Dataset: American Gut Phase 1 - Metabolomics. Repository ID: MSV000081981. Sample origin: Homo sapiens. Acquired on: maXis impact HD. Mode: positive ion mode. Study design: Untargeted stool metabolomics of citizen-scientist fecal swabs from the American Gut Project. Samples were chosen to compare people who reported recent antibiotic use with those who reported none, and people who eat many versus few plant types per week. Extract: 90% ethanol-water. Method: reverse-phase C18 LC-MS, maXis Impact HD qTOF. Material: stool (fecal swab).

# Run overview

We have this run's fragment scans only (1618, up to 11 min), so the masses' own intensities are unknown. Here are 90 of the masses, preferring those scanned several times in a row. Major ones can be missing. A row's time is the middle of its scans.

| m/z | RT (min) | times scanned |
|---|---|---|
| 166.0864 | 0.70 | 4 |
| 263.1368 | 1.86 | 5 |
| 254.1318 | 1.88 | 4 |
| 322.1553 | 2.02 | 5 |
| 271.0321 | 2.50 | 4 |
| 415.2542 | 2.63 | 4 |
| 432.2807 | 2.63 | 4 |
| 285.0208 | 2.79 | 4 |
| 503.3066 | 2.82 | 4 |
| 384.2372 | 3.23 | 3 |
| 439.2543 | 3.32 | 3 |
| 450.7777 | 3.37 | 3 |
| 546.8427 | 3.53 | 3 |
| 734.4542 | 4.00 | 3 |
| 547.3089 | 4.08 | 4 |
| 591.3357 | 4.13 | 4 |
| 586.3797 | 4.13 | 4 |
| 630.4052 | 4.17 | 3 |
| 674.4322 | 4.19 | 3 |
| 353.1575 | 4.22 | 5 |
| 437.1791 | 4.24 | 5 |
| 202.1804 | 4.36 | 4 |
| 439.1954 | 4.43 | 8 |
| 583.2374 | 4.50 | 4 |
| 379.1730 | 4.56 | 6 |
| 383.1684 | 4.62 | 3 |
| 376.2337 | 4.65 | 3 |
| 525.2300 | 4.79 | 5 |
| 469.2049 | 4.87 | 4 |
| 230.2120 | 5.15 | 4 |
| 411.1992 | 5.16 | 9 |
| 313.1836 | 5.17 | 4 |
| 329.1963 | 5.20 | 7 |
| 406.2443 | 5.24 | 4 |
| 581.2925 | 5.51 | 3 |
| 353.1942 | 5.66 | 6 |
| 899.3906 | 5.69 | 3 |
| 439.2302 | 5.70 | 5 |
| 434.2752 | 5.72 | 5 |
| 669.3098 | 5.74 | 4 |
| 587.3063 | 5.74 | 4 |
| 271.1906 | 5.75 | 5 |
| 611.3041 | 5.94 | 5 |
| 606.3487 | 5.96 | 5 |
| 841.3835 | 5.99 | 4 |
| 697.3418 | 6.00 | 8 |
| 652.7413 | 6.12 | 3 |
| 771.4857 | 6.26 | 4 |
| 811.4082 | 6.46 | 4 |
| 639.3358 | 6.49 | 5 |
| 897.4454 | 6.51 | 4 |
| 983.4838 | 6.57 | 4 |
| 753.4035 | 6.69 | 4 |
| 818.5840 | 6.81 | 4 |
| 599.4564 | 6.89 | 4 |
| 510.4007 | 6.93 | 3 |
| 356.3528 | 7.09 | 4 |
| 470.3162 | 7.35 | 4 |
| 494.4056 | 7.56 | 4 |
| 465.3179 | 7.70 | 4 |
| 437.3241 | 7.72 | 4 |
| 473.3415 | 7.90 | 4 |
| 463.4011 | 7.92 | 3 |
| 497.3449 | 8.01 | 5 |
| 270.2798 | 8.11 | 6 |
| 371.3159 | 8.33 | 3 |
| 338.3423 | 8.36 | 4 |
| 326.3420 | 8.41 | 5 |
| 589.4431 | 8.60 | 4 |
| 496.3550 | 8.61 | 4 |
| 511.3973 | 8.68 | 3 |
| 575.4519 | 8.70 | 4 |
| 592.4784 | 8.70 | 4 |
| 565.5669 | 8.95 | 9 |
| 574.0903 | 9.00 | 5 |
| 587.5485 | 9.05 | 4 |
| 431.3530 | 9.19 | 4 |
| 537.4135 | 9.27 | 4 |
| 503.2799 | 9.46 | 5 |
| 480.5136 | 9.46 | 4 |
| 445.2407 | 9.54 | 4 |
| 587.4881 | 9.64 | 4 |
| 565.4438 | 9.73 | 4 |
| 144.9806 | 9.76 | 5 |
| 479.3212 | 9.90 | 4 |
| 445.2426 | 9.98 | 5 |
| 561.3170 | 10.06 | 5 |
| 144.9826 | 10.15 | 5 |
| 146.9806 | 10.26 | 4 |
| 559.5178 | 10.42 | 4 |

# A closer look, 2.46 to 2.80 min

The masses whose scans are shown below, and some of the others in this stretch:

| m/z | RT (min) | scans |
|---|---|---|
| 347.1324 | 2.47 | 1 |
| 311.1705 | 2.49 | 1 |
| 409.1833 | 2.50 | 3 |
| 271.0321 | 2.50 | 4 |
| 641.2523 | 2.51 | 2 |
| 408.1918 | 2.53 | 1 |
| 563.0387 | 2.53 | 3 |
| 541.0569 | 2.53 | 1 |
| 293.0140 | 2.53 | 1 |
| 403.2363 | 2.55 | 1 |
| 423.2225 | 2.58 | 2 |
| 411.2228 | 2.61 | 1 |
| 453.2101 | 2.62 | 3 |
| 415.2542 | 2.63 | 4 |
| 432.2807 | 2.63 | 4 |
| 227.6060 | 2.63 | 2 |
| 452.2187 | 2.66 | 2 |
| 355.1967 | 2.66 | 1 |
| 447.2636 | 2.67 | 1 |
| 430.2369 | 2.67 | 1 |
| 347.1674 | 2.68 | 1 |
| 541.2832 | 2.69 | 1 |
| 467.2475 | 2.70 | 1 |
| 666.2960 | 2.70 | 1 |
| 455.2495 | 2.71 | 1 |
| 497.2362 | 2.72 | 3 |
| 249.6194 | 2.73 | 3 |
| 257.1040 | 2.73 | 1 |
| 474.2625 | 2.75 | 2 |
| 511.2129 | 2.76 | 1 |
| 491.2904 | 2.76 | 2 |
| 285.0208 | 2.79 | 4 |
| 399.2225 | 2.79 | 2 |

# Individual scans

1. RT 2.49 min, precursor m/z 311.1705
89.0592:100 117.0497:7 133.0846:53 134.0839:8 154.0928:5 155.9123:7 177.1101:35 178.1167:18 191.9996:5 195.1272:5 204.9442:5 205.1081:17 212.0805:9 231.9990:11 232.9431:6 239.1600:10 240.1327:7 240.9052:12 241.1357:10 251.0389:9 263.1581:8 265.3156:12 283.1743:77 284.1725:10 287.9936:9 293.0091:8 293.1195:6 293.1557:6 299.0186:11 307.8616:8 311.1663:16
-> Ion formula C13H27O8+; adduct and structure open. This scan alone may not settle the call.

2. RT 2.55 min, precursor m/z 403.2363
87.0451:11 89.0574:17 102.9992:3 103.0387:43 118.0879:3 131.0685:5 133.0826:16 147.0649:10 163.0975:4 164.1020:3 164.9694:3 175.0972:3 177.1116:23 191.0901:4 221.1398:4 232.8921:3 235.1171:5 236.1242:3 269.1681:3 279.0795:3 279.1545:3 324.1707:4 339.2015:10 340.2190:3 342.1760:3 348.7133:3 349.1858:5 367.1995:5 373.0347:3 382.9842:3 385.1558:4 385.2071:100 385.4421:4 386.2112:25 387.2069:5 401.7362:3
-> Reads as magnesium adduct ion (MgC14H36N4O6Na+).

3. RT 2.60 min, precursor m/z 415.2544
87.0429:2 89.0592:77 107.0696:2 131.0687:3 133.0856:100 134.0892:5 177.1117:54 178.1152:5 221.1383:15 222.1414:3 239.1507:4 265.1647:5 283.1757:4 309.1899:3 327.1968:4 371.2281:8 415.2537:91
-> Level 2: Nonaethylene glycol | C18H38O10 | [M+H]+ | OCCOCCOCCOCCOCCOCCOCCOCCOCCO. (Organic oxygen compounds > Organooxygen compounds).
Fragment ions:
  415.2537: precursor
  371.2281: C16H35O9+ loss of C2H4O
  309.1899: C14H29O7+ (piece *CCOCCOCCOCCOCCOCCOCCO)
  283.1757: C12H27O7+ (piece *OCCOCCOCCOCCOCCOCCO)
  265.1647: C12H25O6+ (piece *CCOCCOCCOCCOCCOCCO)
  221.1383: C10H21O5+ (piece *CCOCCOCCOCCOCCO)
  107.0696: C4H11O3+ (piece *OCCOCCO)
  89.0592: C4H9O2+ (piece *CCOCCO)

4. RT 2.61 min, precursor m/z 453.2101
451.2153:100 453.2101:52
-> Elutes with scan 3, and the two masses fit one molecule, C18H38O10, as [M+H]+ there and [M+K]+ here. The ion is then C18H38KO10+.

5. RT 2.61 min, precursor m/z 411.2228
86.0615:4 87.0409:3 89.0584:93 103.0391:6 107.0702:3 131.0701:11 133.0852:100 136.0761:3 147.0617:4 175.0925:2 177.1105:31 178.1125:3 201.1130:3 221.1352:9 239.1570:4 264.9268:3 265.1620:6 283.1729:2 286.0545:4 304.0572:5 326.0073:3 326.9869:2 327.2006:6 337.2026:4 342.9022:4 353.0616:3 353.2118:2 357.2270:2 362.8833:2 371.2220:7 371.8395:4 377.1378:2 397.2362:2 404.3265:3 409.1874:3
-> Best ion formula, uncertain: C18H35O10+. This scan alone may not settle the call.

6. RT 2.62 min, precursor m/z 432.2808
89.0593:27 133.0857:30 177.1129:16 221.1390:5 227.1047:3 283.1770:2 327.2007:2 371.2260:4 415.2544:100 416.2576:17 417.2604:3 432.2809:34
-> Comes out with scan 3, and the two masses fit one molecule, C18H38O10, as [M+H]+ there and [M+NH4]+ here. Likely Nonaethylene glycol, OCCOCCOCCOCCOCCOCCOCCOCCOCCO (C18H38O10, [M+NH4]+). Class: Organooxygen compounds.
Chance of each structure for C18H38O10 [M+NH4]+:
  Nonaethylene glycol, OCCOCCOCCOCCOCCOCCOCCOCCOCCO, p=0.87
  not listed, p=0.13
Fragment ions:
  432.2809: precursor
  415.2544: C18H39O10+ loss of NH3
  221.1390: C10H21O5+ (piece *CCOCCOCCOCCOCCO)
  89.0593: C4H9O2+ (piece *CCOCCO)

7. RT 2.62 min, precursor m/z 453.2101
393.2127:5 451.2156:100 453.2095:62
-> Comes out with scan 3, and together they fit one molecule, C18H38O10, as [M+H]+ there and [M+K]+ here. The ion is then C18H38KO10+.

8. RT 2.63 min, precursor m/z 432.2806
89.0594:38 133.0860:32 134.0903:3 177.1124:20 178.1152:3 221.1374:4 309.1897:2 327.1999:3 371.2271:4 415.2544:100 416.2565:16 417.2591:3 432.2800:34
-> Elutes with scan 3, and together they fit one molecule, C18H38O10, as [M+H]+ there and [M+NH4]+ here. Likely Nonaethylene glycol, OCCOCCOCCOCCOCCOCCOCCOCCOCCO (C18H38O10, [M+NH4]+). Class: Organooxygen compounds.
Chance of each structure for C18H38O10 [M+NH4]+:
  Nonaethylene glycol, OCCOCCOCCOCCOCCOCCOCCOCCOCCO, p=0.87
  not listed, p=0.13
Fragment ions:
  432.2800: precursor
  415.2544: C18H39O10+ loss of NH3
  221.1374: C10H21O5+ (piece *CCOCCOCCOCCOCCO)
  89.0594: C4H9O2+ (piece *CCOCCO)

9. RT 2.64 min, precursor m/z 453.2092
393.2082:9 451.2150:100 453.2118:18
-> Appears at about the same time as scan 3, and the two masses fit one molecule, C18H38O10, as [M+H]+ there and [M+K]+ here. That would make the ion C18H38KO10+.

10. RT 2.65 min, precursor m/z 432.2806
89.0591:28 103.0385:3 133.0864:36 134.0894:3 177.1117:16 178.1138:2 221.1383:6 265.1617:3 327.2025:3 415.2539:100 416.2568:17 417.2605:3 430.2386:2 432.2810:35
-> Elutes with scan 3, and together they fit one molecule, C18H38O10, as [M+H]+ there and [M+NH4]+ here. Likely Nonaethylene glycol, OCCOCCOCCOCCOCCOCCOCCOCCOCCO (C18H38O10, [M+NH4]+). Class: Organooxygen compounds.
Chance of each structure for C18H38O10 [M+NH4]+:
  Nonaethylene glycol, OCCOCCOCCOCCOCCOCCOCCOCCOCCO, p=0.87
  not listed, p=0.13
Fragment ions:
  432.2810: precursor
  415.2539: C18H39O10+ loss of NH3
  221.1383: C10H21O5+ (piece *CCOCCOCCOCCOCCO)
  89.0591: C4H9O2+ (piece *CCOCCO)

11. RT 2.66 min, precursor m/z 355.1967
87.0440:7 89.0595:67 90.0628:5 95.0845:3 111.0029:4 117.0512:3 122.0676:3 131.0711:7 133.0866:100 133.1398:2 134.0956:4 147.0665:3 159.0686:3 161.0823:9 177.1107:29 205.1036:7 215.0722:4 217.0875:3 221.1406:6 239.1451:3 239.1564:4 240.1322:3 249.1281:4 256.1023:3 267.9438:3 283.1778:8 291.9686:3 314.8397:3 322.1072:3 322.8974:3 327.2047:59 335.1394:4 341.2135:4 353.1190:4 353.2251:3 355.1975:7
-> Likely formula C15H30O9 ([M+H]+, ion C15H31O9+). This scan alone may not settle the call.
Chance of each structure for C15H30O9 [M+H]+:
  O=C(O)CCOCCOCCOCCOCCOCCOCCO, p=0.24
  COC(=O)COCCOCCOCCOCCOCCOCCO, p=0.08
  COCC(=O)OCCOCCOCCOCCOCCOCCO, p=0.04
  not listed, p=0.64
Fragment ions:
  355.1975: precursor
  89.0595: C4H9O2+
  87.0440: C4H7O2+

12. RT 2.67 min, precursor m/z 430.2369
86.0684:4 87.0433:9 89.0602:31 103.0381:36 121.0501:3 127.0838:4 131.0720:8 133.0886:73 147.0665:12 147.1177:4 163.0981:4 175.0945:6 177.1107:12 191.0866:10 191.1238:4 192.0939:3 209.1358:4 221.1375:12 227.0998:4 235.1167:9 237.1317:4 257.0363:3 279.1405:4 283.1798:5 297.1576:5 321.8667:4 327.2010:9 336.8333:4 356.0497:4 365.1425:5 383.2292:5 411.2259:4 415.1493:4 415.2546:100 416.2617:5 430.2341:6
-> Small ions: 103.0381 C4H7O3+, 89.0602 C4H9O2+, 87.0433 C4H7O2+.

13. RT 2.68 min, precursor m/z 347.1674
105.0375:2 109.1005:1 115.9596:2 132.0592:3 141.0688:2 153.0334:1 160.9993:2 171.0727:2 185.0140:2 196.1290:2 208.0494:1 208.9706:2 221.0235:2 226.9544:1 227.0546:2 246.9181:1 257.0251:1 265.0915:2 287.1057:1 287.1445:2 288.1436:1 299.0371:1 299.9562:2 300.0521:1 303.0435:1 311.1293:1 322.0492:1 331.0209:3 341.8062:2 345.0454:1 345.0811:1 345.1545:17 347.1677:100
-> Precursor loses C2H4O2 to 287.1445. Small ions: 141.0688 C11H9+, 109.1005 C8H13+.

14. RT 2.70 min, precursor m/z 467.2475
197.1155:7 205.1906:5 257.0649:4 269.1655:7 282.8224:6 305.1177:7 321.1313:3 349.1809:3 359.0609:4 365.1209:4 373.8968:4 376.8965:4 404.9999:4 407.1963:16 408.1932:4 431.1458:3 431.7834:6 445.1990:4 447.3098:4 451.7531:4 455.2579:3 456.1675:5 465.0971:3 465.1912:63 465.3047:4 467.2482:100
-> Best ion formula, uncertain: C19H40NaO11+. This ion alone may not settle the call.

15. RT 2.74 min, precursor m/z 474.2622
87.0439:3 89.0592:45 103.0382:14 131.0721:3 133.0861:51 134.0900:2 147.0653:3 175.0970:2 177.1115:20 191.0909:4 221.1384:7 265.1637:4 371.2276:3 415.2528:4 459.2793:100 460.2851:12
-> Small ions: 103.0382 C4H7O3+, 89.0592 C4H9O2+.

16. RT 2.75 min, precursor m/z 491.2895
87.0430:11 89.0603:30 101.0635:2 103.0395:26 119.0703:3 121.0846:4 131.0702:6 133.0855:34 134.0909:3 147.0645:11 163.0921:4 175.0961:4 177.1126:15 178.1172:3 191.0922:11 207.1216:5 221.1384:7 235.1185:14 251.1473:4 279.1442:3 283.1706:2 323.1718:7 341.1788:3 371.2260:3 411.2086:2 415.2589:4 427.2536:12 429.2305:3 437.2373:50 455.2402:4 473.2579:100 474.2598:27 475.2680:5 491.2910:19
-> Best ion formula, uncertain: C28H44O5P+. This spectrum alone may not be enough to confirm it.

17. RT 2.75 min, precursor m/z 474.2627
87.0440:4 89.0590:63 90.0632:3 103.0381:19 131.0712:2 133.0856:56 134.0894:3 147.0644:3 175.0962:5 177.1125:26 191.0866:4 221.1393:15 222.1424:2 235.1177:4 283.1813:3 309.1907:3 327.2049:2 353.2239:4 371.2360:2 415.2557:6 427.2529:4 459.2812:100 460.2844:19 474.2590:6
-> Small ions: 103.0381 C4H7O3+, 89.0590 C4H9O2+.

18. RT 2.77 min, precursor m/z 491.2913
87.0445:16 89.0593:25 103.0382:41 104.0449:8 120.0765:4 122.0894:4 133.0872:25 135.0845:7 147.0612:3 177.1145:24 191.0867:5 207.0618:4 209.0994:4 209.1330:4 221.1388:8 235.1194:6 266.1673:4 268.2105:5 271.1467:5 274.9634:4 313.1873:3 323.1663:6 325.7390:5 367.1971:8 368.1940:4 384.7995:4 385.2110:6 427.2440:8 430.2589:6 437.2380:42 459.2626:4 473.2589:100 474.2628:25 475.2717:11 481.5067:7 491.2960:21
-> Best ion formula, uncertain: C28H44O5P+. This spectrum alone may not be enough to confirm it.

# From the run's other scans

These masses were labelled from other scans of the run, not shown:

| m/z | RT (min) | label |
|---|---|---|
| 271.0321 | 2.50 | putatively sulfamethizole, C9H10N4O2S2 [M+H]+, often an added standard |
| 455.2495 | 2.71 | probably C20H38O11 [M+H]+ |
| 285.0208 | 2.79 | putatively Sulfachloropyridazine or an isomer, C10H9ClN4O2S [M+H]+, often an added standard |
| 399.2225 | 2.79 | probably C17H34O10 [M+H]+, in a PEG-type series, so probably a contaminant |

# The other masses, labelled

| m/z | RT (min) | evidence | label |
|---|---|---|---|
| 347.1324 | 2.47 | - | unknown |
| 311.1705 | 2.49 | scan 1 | probably C13H27O8+, in a PEG-type series, so probably a contaminant |
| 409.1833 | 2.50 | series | likely a PEG-type polymer or detergent, one of a series with steps of C2H4O |
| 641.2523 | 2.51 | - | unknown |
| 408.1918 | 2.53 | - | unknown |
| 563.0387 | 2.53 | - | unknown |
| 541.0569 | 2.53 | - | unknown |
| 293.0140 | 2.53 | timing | probably [M+Na]+ of the molecule that gives 271.0321 (putatively sulfamethizole), often an added standard |
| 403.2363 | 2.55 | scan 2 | probably a magnesium adduct ion, in a PEG-type series, so probably a contaminant |
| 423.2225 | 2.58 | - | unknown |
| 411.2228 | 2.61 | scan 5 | tentatively C18H35O10+ |
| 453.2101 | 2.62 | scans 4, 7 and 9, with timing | probably [M+K]+ of the molecule that gives 415.2542 (putatively Nonaethylene glycol), usually a lab contaminant |
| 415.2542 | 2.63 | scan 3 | putatively Nonaethylene glycol, C18H38O10 [M+H]+, usually a lab contaminant |
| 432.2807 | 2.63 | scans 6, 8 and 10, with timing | probably [M+NH4]+ of the molecule that gives 415.2542 (putatively Nonaethylene glycol), usually a lab contaminant |
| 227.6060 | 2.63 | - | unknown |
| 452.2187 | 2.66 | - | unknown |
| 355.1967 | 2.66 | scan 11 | probably C15H30O9 [M+H]+, in a PEG-type series, so probably a contaminant |
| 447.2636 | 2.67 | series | likely a PEG-type polymer or detergent, one of a series with steps of C2H4O |
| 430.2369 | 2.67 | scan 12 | unknown |
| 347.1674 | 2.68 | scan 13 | unknown |
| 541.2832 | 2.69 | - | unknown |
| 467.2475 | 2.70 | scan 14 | tentatively C19H40NaO11+ |
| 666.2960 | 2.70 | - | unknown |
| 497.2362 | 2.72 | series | likely a PEG-type polymer or detergent, one of a series with steps of C2H4O |
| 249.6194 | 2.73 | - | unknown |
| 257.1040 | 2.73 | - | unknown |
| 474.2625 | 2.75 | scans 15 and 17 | unknown |
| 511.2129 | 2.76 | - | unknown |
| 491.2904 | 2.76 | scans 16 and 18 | tentatively C28H44O5P+, in a PEG-type series, so probably a contaminant |

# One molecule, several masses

- At 2.50 min, 2 masses probably come from one molecule, putatively sulfamethizole (C9H10N4O2S2), often an added standard: 271.0321 [M+H]+ and 293.0140 [M+Na]+.
- At 2.63 min, 3 masses probably come from one molecule, putatively Nonaethylene glycol (C18H38O10), usually a lab contaminant: 415.2542 [M+H]+, 432.2807 [M+NH4]+ and 453.2101 [M+K]+.